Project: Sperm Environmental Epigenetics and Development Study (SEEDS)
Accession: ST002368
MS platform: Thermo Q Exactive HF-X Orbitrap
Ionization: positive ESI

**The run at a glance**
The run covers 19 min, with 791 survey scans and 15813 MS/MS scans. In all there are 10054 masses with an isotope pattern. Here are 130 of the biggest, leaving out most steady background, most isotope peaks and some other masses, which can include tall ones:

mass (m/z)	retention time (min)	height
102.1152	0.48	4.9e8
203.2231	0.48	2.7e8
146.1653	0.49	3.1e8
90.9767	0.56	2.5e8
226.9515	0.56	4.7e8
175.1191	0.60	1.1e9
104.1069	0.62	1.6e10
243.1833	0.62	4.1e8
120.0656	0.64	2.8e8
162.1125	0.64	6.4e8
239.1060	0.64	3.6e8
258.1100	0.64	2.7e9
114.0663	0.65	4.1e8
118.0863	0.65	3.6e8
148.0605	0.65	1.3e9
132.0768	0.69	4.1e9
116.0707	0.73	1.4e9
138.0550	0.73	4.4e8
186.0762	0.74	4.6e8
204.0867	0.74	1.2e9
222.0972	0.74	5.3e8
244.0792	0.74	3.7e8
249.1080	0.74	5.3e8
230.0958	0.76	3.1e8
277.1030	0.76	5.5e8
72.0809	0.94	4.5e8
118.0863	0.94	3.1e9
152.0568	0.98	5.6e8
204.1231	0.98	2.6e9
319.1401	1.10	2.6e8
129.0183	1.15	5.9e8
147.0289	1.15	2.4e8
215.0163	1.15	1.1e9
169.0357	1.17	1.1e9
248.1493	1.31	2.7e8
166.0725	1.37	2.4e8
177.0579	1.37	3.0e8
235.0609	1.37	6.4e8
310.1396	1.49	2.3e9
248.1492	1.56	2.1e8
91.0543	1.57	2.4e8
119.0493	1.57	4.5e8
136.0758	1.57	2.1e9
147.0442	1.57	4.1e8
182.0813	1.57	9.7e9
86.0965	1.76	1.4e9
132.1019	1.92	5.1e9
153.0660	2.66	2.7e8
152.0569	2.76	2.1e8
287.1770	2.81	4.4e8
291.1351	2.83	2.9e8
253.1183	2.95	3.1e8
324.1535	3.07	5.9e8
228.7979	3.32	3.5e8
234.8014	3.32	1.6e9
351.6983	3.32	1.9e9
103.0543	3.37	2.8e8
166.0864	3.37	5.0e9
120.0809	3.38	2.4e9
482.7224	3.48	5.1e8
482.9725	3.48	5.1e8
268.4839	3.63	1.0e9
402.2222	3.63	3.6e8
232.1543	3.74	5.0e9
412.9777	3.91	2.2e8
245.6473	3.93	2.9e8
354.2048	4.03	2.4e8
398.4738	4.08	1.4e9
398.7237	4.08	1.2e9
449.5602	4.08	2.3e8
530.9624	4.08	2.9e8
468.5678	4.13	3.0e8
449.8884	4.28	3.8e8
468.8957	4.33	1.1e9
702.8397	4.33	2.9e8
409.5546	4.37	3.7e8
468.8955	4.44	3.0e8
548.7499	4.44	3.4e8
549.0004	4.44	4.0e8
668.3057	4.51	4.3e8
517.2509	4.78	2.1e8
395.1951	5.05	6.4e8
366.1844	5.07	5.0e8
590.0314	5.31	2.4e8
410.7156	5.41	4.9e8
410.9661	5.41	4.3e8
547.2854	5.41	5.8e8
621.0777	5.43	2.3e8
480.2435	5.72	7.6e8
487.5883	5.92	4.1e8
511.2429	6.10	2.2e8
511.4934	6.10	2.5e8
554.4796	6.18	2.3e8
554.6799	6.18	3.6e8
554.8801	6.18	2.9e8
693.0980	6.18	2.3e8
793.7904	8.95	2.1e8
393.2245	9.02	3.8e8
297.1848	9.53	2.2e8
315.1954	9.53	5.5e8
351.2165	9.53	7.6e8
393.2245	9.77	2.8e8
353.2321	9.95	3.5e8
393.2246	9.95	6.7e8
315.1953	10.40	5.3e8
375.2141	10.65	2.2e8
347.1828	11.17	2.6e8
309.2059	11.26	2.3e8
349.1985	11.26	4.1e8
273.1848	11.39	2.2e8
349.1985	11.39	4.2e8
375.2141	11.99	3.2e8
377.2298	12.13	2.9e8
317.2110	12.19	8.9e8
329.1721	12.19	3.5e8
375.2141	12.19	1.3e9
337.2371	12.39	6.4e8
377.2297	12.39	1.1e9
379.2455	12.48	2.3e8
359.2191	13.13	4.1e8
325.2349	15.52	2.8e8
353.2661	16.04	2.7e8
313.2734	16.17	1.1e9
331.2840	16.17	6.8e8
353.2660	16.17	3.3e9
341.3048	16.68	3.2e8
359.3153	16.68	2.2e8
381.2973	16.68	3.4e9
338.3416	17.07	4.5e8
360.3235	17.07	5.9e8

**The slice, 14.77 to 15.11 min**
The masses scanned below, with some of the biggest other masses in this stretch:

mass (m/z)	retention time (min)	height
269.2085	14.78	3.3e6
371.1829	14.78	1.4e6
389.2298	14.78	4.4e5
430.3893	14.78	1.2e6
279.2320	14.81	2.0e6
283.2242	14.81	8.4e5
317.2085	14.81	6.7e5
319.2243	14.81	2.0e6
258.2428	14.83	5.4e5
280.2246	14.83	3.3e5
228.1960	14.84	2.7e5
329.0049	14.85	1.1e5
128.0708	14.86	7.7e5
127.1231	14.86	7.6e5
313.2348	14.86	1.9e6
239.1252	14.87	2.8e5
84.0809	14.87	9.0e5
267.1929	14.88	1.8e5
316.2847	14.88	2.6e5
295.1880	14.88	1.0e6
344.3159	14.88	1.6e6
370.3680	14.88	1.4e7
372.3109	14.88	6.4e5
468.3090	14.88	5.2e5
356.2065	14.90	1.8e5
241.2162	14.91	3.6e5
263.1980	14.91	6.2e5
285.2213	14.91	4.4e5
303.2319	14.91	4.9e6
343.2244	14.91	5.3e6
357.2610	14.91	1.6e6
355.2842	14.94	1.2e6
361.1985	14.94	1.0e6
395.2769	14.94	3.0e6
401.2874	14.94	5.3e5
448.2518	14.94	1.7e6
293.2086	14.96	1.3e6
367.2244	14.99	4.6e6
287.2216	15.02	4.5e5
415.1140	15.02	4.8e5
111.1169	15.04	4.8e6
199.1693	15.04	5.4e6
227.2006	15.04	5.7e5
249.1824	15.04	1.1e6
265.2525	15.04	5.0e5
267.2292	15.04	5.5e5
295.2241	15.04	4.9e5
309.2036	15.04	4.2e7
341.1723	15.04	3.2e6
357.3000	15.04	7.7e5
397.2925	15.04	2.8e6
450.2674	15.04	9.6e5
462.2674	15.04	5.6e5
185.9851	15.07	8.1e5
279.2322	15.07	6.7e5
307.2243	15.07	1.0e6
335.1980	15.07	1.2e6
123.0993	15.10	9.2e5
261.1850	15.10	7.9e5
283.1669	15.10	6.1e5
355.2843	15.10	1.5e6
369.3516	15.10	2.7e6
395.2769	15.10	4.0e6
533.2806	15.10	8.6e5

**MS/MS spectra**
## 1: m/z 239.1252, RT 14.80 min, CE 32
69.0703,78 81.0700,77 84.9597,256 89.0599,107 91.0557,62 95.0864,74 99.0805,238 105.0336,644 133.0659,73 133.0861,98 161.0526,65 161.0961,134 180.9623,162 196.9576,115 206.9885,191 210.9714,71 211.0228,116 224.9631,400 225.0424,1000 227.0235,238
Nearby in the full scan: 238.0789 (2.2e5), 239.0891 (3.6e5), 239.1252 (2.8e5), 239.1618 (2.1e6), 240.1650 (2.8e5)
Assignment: Likely metal adduct ion. The spectrum may be mixed.

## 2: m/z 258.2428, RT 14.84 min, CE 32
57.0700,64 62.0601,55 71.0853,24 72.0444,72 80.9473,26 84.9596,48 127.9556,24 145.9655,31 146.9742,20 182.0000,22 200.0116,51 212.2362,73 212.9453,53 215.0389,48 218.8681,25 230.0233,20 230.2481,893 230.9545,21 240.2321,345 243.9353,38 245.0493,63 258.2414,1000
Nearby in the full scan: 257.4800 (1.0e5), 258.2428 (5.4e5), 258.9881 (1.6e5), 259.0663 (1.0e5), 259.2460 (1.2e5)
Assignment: Formula candidates: C15H32NO2+ 0.93. If right, neutral C15H31NO2, [M+H]+. Assuming C15H32NO2+: fragment formulas: 240.2321 C15H30NO+, 230.2481 C14H32NO+, 72.0444 C3H6NO+. Precursor loses H2O to 240.2321, CO to 230.2481.

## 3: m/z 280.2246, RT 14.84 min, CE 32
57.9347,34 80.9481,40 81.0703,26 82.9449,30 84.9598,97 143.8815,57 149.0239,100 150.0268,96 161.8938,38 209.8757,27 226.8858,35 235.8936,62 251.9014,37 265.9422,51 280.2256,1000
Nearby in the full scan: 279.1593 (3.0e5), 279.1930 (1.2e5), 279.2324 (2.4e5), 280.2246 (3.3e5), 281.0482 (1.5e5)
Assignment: Ion formula C15H31NNaO2+; adduct and structure open. Another ion of the same compound would help confirm this.

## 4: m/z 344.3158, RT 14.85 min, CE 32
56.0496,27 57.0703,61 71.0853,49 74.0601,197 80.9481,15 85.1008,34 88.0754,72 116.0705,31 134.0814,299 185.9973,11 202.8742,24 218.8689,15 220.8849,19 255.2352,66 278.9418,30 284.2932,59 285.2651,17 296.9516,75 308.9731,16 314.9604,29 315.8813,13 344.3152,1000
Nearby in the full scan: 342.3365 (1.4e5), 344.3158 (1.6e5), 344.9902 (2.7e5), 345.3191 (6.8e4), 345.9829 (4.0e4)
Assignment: Fragment formulas: 134.0814 C5H12NO3+, 88.0754 C4H10NO+, 74.0601 C3H8NO+. Ion formula C20H42NO3+; adduct and structure open.

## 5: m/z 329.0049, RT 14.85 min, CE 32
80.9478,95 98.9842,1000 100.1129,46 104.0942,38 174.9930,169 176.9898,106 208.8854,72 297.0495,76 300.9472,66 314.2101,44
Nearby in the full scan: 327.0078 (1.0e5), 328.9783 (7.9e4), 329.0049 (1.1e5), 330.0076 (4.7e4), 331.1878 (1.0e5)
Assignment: Likely inorganic or metal-containing ion.

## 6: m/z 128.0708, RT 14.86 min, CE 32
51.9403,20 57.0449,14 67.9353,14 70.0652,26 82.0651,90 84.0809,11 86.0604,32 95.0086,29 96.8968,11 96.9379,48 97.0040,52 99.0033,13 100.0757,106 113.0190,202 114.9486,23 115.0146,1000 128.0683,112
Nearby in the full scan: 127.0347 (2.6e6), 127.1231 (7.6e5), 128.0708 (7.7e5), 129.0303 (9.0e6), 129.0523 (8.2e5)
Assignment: Ion formula C6H10NO2+; adduct and structure open. This scan alone may not settle the call. Some main peaks are unassigned, so the spectrum may be mixed.

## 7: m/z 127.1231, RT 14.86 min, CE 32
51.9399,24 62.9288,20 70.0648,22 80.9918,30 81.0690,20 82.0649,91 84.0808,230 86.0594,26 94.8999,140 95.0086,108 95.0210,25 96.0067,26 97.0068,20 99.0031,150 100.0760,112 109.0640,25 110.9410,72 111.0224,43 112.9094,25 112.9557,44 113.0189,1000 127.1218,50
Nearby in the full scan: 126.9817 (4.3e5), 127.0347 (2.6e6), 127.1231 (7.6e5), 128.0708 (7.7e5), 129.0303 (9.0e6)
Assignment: Tentative composition C7H15N2+. This spectrum alone may not be enough to confirm it. Some main peaks are unassigned, so the spectrum may be mixed. The spectrum may be mixed.

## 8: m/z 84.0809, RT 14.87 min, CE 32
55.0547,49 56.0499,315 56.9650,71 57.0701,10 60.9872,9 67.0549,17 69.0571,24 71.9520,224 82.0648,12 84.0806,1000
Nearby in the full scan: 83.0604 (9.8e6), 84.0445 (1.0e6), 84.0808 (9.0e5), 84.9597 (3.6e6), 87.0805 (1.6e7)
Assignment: Peaks explained: 56.0499 C3H6N+, 55.0547 C4H7+. Ion formula C5H10N+; adduct and structure open.
Chance of each structure:
Prolinol, OCC1CCCN1 as [M+H-H2O]+ (0.18)
piperidin-3-ol, OC1CCCNC1 as [M+H-H2O]+ (0.10)
Tetrahydropyridine, C1=CNCCC1 as [M+H]+ (0.05)
none of these (0.67)

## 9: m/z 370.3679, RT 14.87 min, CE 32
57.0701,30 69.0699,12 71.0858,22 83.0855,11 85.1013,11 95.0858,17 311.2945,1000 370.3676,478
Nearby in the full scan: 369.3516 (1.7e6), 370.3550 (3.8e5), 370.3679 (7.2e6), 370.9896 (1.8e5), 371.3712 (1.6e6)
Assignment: [M]+ of C23H48NO2; probably Choline stearate, CCCCCCCCCCCCCCCCCC(=O)OCC[N+](C)(C)C or a near isomer. Class: Organonitrogen compounds.

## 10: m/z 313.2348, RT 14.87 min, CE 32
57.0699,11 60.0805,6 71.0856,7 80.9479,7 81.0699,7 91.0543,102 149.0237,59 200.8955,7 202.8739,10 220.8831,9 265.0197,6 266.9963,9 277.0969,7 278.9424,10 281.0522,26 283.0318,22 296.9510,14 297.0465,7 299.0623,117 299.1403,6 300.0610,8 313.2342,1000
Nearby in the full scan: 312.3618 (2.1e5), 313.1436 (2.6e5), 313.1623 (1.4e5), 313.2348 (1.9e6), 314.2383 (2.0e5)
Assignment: Low-mass fragments fit 91.0543 C7H7+, 81.0699 C6H9+, 71.0856 C5H11+, 57.0699 C4H9+. Commonly read as 91.0543 (benzyl or tropylium), though other structures fit.

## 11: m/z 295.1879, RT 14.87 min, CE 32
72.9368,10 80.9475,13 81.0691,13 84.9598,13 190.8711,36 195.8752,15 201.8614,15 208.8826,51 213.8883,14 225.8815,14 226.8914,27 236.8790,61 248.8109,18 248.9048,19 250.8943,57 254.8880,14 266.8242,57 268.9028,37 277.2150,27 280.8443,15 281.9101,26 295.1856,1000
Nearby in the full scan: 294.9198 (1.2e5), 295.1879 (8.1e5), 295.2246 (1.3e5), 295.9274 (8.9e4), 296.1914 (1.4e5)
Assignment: Likely inorganic or metal-containing ion.

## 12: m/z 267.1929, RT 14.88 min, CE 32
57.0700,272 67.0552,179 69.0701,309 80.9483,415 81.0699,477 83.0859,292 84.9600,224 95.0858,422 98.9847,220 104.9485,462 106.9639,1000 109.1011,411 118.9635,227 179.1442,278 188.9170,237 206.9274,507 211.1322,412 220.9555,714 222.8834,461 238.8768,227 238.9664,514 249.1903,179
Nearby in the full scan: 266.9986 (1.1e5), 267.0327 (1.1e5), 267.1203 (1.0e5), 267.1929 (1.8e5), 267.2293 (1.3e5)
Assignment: Likely inorganic or metal-containing ion. The spectrum may be mixed.

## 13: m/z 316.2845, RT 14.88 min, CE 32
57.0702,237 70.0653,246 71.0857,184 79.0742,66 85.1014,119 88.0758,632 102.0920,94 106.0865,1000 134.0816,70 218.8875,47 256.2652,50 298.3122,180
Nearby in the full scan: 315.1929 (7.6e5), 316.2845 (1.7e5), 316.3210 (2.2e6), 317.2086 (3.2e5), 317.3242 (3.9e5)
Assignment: Assigned ions: 106.0865 C4H12NO2+, 88.0758 C4H10NO+, 70.0653 C4H8N+. Ion C18H38NO3+, likely [M+H]+ of C18H37NO3; structure open. The spectrum may be mixed.
Chance of each structure for C18H37NO3 [M+H]+:
N,N-bis(2-hydroxyethyl)tetradecanamide, CCCCCCCCCCCCCC(=O)N(CCO)CCO (0.25)
none of these (0.75)

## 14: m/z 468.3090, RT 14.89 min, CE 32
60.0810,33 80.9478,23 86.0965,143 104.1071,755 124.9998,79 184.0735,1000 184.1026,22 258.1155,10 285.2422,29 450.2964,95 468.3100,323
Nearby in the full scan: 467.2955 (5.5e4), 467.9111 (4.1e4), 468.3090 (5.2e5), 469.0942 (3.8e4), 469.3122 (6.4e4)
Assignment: Peaks explained: 184.0735 C5H15NO4P+, 124.9998 C2H6O4P+, 104.1071 C5H14NO+, 86.0965 C5H12N+. Lipid: LPC 14:0 (C22H46NO7P, [M+H]+). Branching and the place of the chain on the backbone are not determined.

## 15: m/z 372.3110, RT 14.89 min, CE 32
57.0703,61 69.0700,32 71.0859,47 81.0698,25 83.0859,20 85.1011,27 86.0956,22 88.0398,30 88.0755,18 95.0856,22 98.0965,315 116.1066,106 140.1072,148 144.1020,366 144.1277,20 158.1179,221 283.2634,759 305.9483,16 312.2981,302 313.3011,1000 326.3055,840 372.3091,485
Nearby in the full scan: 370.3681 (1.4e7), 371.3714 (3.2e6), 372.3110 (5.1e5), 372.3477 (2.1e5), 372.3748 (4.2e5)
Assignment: Assigned ions: 326.3055 C20H40NO2+, 283.2634 C18H35O2+, 158.1179 C8H16NO2+, 144.1020 C7H14NO2+, 140.1072 C8H14NO+, 98.0965 C6H12N+. Ion formula C21H42NO4+; adduct and structure open. The spectrum may be mixed.

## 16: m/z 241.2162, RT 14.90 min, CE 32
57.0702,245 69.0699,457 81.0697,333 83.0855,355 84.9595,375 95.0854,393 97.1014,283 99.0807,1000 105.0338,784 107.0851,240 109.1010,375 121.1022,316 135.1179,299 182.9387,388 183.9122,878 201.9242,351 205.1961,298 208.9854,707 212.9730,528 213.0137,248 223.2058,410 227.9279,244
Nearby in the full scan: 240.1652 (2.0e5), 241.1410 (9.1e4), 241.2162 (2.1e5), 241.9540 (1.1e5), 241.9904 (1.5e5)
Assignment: Precursor loses H2O to 223.2058. Low-mass fragments fit 109.1010 C8H13+, 99.0807 C6H11O+, 95.0854 C7H11+, 83.0855 C6H11+, 69.0699 C5H9+. The spectrum may be mixed.

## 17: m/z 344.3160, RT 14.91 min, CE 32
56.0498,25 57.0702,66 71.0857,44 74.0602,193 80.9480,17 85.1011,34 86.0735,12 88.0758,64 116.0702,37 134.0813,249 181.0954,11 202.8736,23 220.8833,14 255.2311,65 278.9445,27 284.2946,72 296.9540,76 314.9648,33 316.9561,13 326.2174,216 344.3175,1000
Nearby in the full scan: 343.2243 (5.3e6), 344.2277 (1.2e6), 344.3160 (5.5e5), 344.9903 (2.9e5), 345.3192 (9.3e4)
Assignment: Assigned ions: 134.0813 C5H12NO3+, 74.0602 C3H8NO+. Ion formula C20H42NO3+; adduct and structure open.

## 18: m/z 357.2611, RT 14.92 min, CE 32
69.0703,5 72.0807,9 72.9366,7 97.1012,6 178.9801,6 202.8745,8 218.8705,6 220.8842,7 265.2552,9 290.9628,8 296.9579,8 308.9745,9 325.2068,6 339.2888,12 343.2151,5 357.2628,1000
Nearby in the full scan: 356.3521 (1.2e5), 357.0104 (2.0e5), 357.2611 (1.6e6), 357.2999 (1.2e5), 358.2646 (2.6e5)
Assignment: Ion formula C18H38NaO5+; adduct and structure open. Another ion of the same compound would help confirm this.

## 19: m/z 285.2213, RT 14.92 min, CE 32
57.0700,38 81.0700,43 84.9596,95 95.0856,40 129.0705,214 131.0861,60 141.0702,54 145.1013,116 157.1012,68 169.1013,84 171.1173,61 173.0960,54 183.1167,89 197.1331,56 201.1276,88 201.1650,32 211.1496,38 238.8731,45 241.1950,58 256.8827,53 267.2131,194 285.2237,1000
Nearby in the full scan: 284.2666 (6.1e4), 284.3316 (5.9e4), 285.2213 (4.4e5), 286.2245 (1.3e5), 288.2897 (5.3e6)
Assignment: Low-mass fragments fit 171.1173 C13H15+, 169.1013 C13H13+, 157.1012 C12H13+, 145.1013 C11H13+, 129.0705 C10H9+.

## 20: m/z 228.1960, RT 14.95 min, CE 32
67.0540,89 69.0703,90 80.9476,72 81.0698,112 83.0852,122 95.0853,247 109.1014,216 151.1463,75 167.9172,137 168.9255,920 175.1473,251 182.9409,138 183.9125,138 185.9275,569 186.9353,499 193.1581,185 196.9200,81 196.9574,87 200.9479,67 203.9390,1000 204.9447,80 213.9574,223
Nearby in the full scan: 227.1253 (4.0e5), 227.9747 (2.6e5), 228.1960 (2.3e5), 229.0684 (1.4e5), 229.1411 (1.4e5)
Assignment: Tentative composition C13H26NO2+. This spectrum alone may not be enough to confirm it. Some main peaks are unassigned, so the spectrum may be mixed. The spectrum may be mixed.

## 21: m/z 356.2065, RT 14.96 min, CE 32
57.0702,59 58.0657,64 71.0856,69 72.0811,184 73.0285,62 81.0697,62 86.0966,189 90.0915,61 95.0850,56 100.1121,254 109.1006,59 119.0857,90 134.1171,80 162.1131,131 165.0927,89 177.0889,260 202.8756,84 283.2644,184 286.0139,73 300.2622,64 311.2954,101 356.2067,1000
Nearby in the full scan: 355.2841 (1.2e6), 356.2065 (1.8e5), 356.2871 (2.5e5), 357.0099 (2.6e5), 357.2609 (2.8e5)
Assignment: Tentative composition C18H30NO6+. This spectrum alone may not be enough to confirm it. The spectrum may be mixed.

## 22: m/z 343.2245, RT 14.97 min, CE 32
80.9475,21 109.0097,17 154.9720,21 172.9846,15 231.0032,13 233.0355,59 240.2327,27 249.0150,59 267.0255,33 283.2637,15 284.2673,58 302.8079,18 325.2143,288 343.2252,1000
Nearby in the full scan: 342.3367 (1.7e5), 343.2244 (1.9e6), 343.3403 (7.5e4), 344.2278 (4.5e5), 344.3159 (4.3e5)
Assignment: Tentative composition C20H32NaO3+.
Chance of each structure for C20H32O3 [M+Na]+:
CC(C)=CCCC(=CCCC(C=O)=CCCC(C)=CCO)CO (0.09)
Isonerylgeraniol-18-oic acid, CC(C)=CCCC(=CCCC(C)=CCCC(C)=CCO)C(=O)O (0.07)
omega-hydroxygeranylgeranic acid, CC(=CCCC(C)=CCCC(C)=CCCC(C)=CC(=O)O)CO (0.04)
CC(C)=CCCC(C)=CCCC(=CCCC(C)=CC(=O)O)CO (0.04)
none of these (0.76)

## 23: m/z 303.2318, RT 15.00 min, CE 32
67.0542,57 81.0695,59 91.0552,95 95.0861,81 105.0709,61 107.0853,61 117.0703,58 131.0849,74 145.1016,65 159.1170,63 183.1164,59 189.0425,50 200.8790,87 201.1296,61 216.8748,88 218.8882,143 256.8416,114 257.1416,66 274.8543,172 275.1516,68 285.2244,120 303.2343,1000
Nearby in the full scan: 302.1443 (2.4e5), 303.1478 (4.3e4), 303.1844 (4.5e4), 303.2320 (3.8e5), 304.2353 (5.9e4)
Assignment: Low-mass fragments fit 159.1170 C12H15+, 145.1016 C11H13+, 107.0853 C8H11+, 95.0861 C7H11+, 81.0695 C6H9+.

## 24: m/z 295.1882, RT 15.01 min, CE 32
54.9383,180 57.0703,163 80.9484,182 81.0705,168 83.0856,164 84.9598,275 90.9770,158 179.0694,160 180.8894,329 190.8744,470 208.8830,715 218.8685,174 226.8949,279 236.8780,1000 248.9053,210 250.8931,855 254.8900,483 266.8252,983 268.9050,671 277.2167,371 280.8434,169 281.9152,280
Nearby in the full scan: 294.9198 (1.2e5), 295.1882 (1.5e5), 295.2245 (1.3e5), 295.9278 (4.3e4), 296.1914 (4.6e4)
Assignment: Likely inorganic or metal-containing ion. The spectrum may be mixed.

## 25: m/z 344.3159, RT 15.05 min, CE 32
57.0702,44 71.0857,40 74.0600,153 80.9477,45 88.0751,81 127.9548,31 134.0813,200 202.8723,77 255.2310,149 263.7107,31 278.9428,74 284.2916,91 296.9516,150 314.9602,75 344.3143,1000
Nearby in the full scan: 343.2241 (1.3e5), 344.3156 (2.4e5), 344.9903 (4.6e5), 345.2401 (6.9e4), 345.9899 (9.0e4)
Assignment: Peaks explained: 134.0813 C5H12NO3+, 88.0751 C4H10NO+, 74.0600 C3H8NO+, 57.0702 C4H9+. Ion formula C20H42NO3+; adduct and structure open. The spectrum may be mixed.

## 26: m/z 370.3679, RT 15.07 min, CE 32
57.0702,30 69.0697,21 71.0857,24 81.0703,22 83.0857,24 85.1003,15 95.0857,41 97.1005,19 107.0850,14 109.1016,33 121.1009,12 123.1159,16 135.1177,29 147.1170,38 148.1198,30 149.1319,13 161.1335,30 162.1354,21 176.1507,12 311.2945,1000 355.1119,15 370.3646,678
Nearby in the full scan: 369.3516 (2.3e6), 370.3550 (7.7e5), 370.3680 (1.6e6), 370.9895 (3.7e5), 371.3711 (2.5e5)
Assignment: Formula candidates: C23H48NO2+ 0.84. If right, neutral C23H47NO2, [M+H]+. Assuming C23H48NO2+: assigned product ions: 311.2945 C20H39O2+, 95.0857 C7H11+. Precursor loses C3H9N to 311.2945.

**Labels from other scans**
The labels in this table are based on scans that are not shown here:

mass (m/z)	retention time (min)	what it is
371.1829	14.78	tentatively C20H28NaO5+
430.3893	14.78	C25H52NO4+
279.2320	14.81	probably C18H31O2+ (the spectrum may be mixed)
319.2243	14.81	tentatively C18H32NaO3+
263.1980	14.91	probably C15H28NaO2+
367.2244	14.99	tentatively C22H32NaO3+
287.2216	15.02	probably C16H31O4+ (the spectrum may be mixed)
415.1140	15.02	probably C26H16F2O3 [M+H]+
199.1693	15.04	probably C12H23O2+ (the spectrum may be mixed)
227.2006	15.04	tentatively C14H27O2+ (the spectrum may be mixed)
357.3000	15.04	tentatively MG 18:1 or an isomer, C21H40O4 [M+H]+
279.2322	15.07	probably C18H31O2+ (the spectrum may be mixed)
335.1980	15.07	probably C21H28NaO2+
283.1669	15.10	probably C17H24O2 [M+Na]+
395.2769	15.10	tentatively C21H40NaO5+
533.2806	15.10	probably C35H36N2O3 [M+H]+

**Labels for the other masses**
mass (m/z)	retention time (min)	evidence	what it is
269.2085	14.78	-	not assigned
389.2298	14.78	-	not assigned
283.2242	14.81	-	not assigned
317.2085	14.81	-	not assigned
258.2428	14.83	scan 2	not assigned
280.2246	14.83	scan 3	probably C15H31NNaO2+
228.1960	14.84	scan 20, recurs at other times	tentatively C13H26NO2+ (the spectrum may be mixed) (perhaps background, or a peak's tail)
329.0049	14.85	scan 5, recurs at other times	probably an inorganic or metal-containing ion (perhaps background, or a peak's tail)
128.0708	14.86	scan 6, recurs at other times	probably C6H10NO2+ (the spectrum may be mixed) (perhaps background, or a peak's tail)
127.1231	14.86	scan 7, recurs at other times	tentatively C7H15N2+ (the spectrum may be mixed) (perhaps background, or a peak's tail)
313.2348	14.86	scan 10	not assigned
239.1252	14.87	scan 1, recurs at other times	probably a metal adduct ion (perhaps background, or a peak's tail)
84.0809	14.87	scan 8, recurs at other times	C5H10N+ (perhaps background, or a peak's tail)
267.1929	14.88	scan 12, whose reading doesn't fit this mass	not assigned
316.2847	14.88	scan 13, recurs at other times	probably C18H37NO3 [M+H]+ (the spectrum may be mixed) (perhaps background, or a peak's tail)
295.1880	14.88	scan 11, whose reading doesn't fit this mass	not assigned
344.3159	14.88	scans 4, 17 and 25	C20H42NO3+
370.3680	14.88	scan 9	likely Choline stearate or an isomer, C23H48NO2 [M]+
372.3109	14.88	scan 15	C21H42NO4+ (the spectrum may be mixed)
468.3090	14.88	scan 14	LPC 14:0, C22H46NO7P [M+H]+
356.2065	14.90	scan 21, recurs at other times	tentatively C18H30NO6+ (the spectrum may be mixed) (perhaps background, or a peak's tail)
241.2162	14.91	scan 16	not assigned
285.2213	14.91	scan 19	not assigned
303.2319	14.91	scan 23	not assigned
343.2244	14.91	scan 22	tentatively C20H32NaO3+
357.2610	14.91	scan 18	probably C18H38NaO5+
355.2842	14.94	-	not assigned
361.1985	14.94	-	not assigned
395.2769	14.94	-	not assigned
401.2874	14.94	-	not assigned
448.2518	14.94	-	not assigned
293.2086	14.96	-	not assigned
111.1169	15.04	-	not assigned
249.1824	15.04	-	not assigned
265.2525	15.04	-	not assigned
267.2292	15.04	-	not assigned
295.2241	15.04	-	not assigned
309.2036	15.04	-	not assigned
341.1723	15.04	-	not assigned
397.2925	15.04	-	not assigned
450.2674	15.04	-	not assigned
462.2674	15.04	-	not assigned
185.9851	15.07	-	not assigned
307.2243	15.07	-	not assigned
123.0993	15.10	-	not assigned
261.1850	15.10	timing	probably [M+H]+ of the molecule that gives 283.1669 (C17H24O2)
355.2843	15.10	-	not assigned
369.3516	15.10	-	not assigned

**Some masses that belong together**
- At 15.10 min, 2 masses probably come from one molecule, C17H24O2: 283.1669 [M+Na]+ and 261.1850 [M+H]+.